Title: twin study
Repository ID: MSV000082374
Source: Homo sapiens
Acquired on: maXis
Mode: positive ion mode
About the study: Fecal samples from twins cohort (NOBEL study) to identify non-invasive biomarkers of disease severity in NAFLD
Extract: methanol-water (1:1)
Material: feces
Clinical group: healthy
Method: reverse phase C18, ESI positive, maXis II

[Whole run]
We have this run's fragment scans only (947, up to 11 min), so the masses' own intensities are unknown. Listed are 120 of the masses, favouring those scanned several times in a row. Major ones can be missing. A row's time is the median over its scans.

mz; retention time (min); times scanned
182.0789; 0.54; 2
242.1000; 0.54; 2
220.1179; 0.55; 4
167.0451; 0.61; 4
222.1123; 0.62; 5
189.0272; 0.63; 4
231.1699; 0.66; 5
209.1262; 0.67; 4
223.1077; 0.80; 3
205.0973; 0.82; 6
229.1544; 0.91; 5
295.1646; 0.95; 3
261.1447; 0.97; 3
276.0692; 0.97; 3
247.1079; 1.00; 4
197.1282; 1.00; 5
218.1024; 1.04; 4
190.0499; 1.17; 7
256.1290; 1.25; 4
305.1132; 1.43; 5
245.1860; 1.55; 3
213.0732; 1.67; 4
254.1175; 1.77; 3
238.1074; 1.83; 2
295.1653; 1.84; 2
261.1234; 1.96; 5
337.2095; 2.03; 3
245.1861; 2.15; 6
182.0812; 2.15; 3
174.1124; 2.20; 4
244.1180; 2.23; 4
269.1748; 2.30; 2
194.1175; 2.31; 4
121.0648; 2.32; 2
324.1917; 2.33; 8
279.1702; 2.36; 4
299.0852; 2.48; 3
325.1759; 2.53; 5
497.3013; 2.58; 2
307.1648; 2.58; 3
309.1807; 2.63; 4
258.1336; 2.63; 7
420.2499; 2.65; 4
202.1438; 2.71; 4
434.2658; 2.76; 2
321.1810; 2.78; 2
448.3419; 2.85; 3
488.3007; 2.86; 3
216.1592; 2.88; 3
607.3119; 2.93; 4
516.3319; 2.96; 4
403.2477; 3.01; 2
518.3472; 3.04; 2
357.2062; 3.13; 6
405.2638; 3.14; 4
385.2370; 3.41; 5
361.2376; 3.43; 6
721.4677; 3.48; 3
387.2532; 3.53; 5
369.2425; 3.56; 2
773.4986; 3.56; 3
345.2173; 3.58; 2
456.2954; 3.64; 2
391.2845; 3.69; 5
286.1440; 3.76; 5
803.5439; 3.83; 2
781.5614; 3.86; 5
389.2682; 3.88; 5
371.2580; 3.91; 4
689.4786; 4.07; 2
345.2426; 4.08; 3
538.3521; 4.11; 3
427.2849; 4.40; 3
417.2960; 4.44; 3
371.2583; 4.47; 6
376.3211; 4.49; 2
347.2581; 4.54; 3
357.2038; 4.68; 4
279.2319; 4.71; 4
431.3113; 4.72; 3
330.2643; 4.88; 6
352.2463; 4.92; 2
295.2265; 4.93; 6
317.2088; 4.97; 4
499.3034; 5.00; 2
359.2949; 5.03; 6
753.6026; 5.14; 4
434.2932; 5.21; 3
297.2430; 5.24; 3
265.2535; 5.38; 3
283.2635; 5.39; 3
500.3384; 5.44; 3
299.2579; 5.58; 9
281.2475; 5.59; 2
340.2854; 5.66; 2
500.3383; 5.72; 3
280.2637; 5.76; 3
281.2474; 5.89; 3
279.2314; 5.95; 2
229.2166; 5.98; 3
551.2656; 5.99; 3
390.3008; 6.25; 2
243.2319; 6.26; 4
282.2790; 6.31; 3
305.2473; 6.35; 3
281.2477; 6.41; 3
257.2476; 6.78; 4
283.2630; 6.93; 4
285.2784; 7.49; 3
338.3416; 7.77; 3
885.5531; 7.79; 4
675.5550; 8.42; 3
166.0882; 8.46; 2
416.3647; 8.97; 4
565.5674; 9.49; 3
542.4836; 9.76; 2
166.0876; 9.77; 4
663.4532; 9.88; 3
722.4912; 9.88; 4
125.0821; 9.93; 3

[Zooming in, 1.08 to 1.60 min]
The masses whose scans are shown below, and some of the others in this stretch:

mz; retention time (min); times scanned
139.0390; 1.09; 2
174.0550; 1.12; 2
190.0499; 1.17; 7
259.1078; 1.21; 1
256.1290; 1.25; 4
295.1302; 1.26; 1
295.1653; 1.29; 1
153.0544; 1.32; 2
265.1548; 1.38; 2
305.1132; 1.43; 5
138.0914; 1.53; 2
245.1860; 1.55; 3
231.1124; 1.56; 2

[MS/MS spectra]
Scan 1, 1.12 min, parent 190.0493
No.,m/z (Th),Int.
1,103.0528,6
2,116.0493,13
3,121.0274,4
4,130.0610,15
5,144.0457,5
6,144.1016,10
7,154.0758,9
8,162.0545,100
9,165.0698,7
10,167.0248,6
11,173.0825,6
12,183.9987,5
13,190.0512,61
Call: Likely formula C10H7NO3 ([M+H]+, ion C10H8NO3+).
Candidates for C10H7NO3 [M+H]+, with the chance of each:
Kynurenic acid, O=C(O)c1cc(=O)c2ccccc2[nH]1 (33%)
8-hydroxy-2-quinolinecarboxylic acid, O=C(O)c1ccc2cccc(O)c2n1 (4%)
something else (63%)
Fragment ions:
116.0493 C8H6N+ (C2H2O3 lost)
162.0545 C9H8NO2+ (CO lost)
190.0512 precursor

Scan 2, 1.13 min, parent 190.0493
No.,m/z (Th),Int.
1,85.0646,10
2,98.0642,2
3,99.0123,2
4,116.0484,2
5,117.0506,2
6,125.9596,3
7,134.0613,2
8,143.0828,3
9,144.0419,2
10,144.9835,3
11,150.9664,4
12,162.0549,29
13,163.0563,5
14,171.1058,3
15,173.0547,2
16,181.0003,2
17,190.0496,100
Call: Likely formula C10H7NO3 ([M+H]+, ion C10H8NO3+).
Candidates for C10H7NO3 [M+H]+, with the chance of each:
8-hydroxy-2-quinolinecarboxylic acid, O=C(O)c1ccc2cccc(O)c2n1 (10%)
Kynurenic acid, O=C(O)c1cc(=O)c2ccccc2[nH]1 (6%)
something else (84%)
Fragment ions:
116.0484 C8H6N+ (C2H2O3 lost)
162.0549 C9H8NO2+ (CO lost)
190.0496 precursor

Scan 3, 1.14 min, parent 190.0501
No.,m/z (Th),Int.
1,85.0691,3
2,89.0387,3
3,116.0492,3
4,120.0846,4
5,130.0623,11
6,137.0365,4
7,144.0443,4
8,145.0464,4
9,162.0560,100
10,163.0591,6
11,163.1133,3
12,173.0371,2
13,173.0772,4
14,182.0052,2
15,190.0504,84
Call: Ion formula C10H8NO3+; adduct and structure open. A better scan would help confirm this.

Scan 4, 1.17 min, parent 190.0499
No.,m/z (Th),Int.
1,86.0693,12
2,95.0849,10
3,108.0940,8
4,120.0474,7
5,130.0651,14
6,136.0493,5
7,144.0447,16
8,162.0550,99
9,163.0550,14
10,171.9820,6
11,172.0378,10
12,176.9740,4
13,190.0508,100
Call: Tentatively Kynurenic acid, O=C(O)c1cc(=O)c2ccccc2[nH]1 (C10H7NO3, [M+H]+). Class: Quinolines and derivatives. A better scan would help confirm this.
Candidates for C10H7NO3 [M+H]+, with the chance of each:
Kynurenic acid, O=C(O)c1cc(=O)c2ccccc2[nH]1 (60%)
8-hydroxy-2-quinolinecarboxylic acid, O=C(O)c1ccc2cccc(O)c2n1 (5%)
something else (35%)
Fragment ions:
144.0447 C9H6NO+ (CH2O2 lost)
162.0550 C9H8NO2+ (CO lost)
190.0508 precursor

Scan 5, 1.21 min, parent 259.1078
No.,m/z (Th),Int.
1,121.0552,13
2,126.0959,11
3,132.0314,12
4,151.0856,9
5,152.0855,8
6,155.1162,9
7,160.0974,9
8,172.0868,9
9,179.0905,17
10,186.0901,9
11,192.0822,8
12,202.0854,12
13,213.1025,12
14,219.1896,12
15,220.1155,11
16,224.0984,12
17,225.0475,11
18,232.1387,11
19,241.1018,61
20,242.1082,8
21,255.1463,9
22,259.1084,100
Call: Ion formula probably C14H15N2O3+. Some main peaks are unassigned, so the spectrum may be mixed.

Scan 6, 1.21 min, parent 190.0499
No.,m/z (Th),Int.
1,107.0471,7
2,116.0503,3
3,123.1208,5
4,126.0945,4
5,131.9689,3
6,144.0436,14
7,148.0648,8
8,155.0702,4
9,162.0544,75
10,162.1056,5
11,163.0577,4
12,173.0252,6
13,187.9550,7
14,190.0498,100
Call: Tentatively Kynurenic acid, O=C(O)c1cc(=O)c2ccccc2[nH]1 (C10H7NO3, [M+H]+). A better scan would help confirm this.
Candidates for C10H7NO3 [M+H]+, with the chance of each:
Kynurenic acid, O=C(O)c1cc(=O)c2ccccc2[nH]1 (60%)
8-hydroxy-2-quinolinecarboxylic acid, O=C(O)c1ccc2cccc(O)c2n1 (4%)
something else (36%)
Fragment ions:
144.0436 C9H6NO+ (CH2O2 lost)
162.0544 C9H8NO2+ (CO lost)
190.0498 precursor

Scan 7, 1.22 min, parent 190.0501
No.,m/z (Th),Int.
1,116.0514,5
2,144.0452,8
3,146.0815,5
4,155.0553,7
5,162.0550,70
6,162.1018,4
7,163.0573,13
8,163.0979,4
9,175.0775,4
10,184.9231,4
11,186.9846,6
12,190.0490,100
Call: Tentatively Kynurenic acid, O=C(O)c1cc(=O)c2ccccc2[nH]1 (C10H7NO3, [M+H]+). A better scan would help confirm this.
Candidates for C10H7NO3 [M+H]+, with the chance of each:
Kynurenic acid, O=C(O)c1cc(=O)c2ccccc2[nH]1 (60%)
8-hydroxy-2-quinolinecarboxylic acid, O=C(O)c1ccc2cccc(O)c2n1 (4%)
something else (36%)
Fragment ions:
144.0452 C9H6NO+ (CH2O2 lost)
162.0550 C9H8NO2+ (CO lost)
190.0490 precursor

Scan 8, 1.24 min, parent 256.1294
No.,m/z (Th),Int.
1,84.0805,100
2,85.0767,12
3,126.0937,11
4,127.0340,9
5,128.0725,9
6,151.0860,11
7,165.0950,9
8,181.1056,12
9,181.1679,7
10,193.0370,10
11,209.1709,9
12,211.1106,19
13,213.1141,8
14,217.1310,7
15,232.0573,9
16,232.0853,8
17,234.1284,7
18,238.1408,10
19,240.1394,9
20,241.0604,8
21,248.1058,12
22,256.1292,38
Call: Small ions: 85.0767 C4H9N2+, 84.0805 C5H10N+. Possible markers: 84.0805 (lysine or pipecolate immonium). No confident formula. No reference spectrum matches.

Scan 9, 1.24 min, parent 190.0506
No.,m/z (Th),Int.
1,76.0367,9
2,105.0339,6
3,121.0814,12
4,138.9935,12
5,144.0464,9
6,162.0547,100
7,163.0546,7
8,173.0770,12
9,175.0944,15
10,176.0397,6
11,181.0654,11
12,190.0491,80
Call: Tentatively Kynurenic acid, O=C(O)c1cc(=O)c2ccccc2[nH]1 (C10H7NO3, [M+H]+). A better scan would help confirm this.
Candidates for C10H7NO3 [M+H]+, with the chance of each:
Kynurenic acid, O=C(O)c1cc(=O)c2ccccc2[nH]1 (60%)
8-hydroxy-2-quinolinecarboxylic acid, O=C(O)c1ccc2cccc(O)c2n1 (4%)
something else (36%)
Fragment ions:
105.0339 C7H5O+ (C3H3NO2 lost)
162.0547 C9H8NO2+ (CO lost)
190.0491 precursor

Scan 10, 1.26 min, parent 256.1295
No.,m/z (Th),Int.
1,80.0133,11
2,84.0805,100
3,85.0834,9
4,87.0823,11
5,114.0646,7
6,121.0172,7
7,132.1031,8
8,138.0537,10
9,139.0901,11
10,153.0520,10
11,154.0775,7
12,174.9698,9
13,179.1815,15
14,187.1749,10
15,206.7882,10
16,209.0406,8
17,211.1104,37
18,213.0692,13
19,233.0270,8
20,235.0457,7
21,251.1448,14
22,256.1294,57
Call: Small ions: 84.0805 C5H10N+, 80.0133 C4H2NO+. Possible markers: 84.0805 (lysine or pipecolate immonium). No confident formula. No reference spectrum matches.

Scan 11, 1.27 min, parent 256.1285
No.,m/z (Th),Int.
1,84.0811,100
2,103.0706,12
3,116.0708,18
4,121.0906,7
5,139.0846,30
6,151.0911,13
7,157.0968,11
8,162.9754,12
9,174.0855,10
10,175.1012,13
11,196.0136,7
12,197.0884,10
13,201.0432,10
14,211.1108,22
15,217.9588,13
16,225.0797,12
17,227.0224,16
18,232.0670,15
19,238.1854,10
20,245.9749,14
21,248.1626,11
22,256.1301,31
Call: Small ions: 116.0708 C5H10NO2+, 84.0811 C5H10N+. Possible markers: 84.0811 (lysine or pipecolate immonium). No confident formula. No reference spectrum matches.

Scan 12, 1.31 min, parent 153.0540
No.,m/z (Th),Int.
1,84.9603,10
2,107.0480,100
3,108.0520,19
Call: Ion formula C8H9O3+; adduct and structure open. A better scan would help confirm this.

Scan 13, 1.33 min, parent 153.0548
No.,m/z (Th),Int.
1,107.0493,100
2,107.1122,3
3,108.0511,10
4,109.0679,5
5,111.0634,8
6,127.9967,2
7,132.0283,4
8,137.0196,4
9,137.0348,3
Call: Likely formula C8H8O3 ([M+H]+, ion C8H9O3+).
Candidates for C8H8O3 [M+H]+, with the chance of each:
2-Hydroxyphenylacetic acid, O=C(O)Cc1ccccc1O (30%)
4-hydroxyphenylacetic acid, O=C(O)Cc1ccc(O)cc1 (7%)
3-Hydroxyphenylacetic acid, O=C(O)Cc1cccc(O)c1 (4%)
something else (59%)
Fragment ions:
107.0493 C7H7O+ (CH2O2 lost)

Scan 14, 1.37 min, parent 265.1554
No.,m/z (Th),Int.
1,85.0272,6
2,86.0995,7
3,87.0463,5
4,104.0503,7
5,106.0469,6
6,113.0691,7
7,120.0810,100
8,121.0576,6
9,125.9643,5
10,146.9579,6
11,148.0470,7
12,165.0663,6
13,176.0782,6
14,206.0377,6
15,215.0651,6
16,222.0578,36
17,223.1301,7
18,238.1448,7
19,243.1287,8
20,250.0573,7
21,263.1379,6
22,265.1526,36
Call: Likely formula C14H20N2O3 ([M+H]+, ion C14H21N2O3+).
Fragment ions:
104.0503 C7H6N+
120.0810 C8H10N+
165.0663 C8H9N2O2+
238.1448 C13H20NO3+ (HCN lost)
265.1526 precursor

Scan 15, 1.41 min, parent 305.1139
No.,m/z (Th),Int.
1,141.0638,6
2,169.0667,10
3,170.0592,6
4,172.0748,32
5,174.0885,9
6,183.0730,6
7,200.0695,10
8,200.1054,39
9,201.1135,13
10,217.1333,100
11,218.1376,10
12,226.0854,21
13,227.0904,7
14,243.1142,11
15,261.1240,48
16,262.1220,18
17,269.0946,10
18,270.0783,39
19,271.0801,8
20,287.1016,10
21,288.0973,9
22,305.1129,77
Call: Likely formula C15H16N2O5 ([M+H]+, ion C15H17N2O5+). A better scan would help confirm this.
Fragment ions:
170.0592 C11H8NO+
172.0748 C11H10NO+
200.0695 C12H10NO2+
217.1333 C13H17N2O+ (C2O4 lost)
226.0854 C14H12NO2+ (CH5NO3 lost)
261.1240 C14H17N2O3+ (CO2 lost)
287.1016 C15H15N2O4+ (H2O lost)
305.1129 precursor

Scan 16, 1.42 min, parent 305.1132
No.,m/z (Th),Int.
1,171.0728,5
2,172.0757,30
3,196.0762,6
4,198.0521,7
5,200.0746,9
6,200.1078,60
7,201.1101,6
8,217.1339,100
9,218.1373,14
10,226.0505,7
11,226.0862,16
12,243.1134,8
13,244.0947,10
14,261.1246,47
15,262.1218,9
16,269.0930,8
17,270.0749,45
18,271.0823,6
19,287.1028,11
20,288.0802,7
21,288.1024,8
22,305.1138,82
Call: Ion formula C15H17N2O5+; adduct and structure open.
Fragment ions:
172.0757 C11H10NO+
196.0762 C13H10NO+
200.1078 C13H14NO+
217.1339 C13H17N2O+ (C2O4 lost)
226.0505 C13H8NO3+
226.0862 C14H12NO2+ (CH5NO3 lost)
243.1134 C14H15N2O2+ (CH2O3 lost)
269.0930 C15H13N2O3+ (2 H2O lost)
270.0749 C15H12NO4+ (H2O + NH3 lost)
287.1028 C15H15N2O4+ (H2O lost)
305.1138 precursor

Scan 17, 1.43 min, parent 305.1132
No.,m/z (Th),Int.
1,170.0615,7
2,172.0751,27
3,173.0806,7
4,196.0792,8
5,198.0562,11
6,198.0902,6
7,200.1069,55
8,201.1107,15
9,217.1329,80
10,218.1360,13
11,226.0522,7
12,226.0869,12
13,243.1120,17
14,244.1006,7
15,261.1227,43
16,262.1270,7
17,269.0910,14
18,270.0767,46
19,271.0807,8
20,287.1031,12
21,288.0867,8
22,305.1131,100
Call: Ion formula C15H17N2O5+; adduct and structure open.
Fragment ions:
172.0751 C11H10NO+
198.0902 C13H12NO+
200.1069 C13H14NO+
217.1329 C13H17N2O+ (C2O4 lost)
226.0869 C14H12NO2+ (CH5NO3 lost)
243.1120 C14H15N2O2+ (CH2O3 lost)
261.1227 C14H17N2O3+ (CO2 lost)
269.0910 C15H13N2O3+ (2 H2O lost)
270.0767 C15H12NO4+ (H2O + NH3 lost)
287.1031 C15H15N2O4+ (H2O lost)
288.0867 C15H14NO5+ (NH3 lost)
305.1131 precursor

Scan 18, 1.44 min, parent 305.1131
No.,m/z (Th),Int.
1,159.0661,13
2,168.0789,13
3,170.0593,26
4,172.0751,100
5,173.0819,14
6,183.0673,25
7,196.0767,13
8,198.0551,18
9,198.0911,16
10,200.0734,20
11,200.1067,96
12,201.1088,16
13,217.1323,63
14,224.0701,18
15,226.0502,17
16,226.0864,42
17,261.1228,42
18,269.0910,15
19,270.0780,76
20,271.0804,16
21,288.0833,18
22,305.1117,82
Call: Likely formula C15H16N2O5 ([M+H]+, ion C15H17N2O5+). A better scan would help confirm this.
Fragment ions:
168.0789 C9H12O3+•
170.0593 C11H8NO+
172.0751 C11H10NO+
183.0673 C12H9NO+•
198.0551 C12H8NO2+
198.0911 C13H12NO+
200.1067 C13H14NO+
217.1323 C13H17N2O+ (C2O4 lost)
224.0701 C14H10NO2+
226.0502 C13H8NO3+
226.0864 C14H12NO2+ (CH5NO3 lost)
261.1228 C14H17N2O3+ (CO2 lost)
269.0910 C15H13N2O3+ (2 H2O lost)
305.1117 precursor

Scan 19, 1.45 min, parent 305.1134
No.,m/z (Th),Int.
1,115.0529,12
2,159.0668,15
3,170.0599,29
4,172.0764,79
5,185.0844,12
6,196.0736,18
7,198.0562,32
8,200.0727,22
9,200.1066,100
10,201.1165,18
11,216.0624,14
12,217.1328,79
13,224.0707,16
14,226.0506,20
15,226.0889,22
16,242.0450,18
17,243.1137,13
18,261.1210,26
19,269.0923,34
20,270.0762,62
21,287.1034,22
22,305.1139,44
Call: Likely formula C15H16N2O5 ([M+H]+, ion C15H17N2O5+). A better scan would help confirm this.
Fragment ions:
159.0668 C10H9NO+•
170.0599 C11H8NO+
172.0764 C11H10NO+
196.0736 C10H12O4+•
200.1066 C13H14NO+
217.1328 C13H17N2O+ (C2O4 lost)
224.0707 C14H10NO2+
226.0506 C13H8NO3+
242.0450 C13H8NO4+
243.1137 C14H15N2O2+ (CH2O3 lost)
269.0923 C15H13N2O3+ (2 H2O lost)
270.0762 C15H12NO4+ (H2O + NH3 lost)
287.1034 C15H15N2O4+ (H2O lost)
305.1139 precursor

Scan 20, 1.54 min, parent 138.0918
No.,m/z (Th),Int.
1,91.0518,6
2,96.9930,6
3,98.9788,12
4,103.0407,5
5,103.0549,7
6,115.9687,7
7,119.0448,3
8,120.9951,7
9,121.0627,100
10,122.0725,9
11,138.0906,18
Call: Ion formula C8H12NO+; adduct and structure open. A better scan would help confirm this.

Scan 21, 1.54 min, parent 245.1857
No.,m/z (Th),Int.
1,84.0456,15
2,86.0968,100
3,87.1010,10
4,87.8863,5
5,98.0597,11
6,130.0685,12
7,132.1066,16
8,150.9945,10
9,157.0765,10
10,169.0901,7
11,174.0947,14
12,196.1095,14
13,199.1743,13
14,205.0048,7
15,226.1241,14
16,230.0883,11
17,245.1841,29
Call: [M+H]+ of C12H24N2O3; a weak lead is Leucylleucine, CC(C)CC(N)C(=O)NC(CC(C)C)C(=O)O or something close to it.

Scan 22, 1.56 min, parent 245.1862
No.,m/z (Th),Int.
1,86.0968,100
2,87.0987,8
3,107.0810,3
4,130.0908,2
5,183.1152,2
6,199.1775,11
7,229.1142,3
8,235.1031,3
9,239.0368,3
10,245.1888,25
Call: Likely formula C12H24N2O3 ([M+H]+, ion C12H25N2O3+). A better scan would help confirm this.
Candidates for C12H24N2O3 [M+H]+, with the chance of each:
Leucylleucine, CC(C)CC(N)C(=O)NC(CC(C)C)C(=O)O (23%)
H-Leu-Ile-OH, CCC(C)C(NC(=O)C(N)CC(C)C)C(=O)O (9%)
H-Ile-Leu-OH, CCC(C)C(N)C(=O)NC(CC(C)C)C(=O)O (4%)
something else (64%)
Fragment ions:
86.0968 C5H12N+

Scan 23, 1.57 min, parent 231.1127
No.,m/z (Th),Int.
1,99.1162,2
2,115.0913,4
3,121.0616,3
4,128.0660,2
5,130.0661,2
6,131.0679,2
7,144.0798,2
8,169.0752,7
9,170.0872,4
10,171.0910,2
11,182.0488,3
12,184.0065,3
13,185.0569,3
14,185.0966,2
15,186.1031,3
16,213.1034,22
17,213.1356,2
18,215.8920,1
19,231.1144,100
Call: Small ions: 144.0798 C10H10N+, 99.1162 C7H15+. No confident formula. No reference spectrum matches.

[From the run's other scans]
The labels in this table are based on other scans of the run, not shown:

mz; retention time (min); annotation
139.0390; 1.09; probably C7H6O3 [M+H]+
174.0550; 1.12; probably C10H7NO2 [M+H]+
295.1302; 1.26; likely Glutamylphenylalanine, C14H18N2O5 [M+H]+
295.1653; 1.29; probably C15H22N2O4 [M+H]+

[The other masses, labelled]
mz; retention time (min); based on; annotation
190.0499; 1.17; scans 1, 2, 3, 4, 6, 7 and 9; tentatively Kynurenic acid, C10H7NO3 [M+H]+
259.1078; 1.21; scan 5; tentatively C14H15N2O3+ (the spectrum may be mixed)
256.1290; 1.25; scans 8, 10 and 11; not assigned
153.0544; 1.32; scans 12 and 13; probably C8H8O3 [M+H]+
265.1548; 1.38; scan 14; probably C14H20N2O3 [M+H]+
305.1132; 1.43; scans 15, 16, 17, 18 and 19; probably C15H16N2O5 [M+H]+
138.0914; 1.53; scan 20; probably C8H12NO+
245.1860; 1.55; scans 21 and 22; tentatively Leucylleucine or an isomer, C12H24N2O3 [M+H]+
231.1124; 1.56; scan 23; not assigned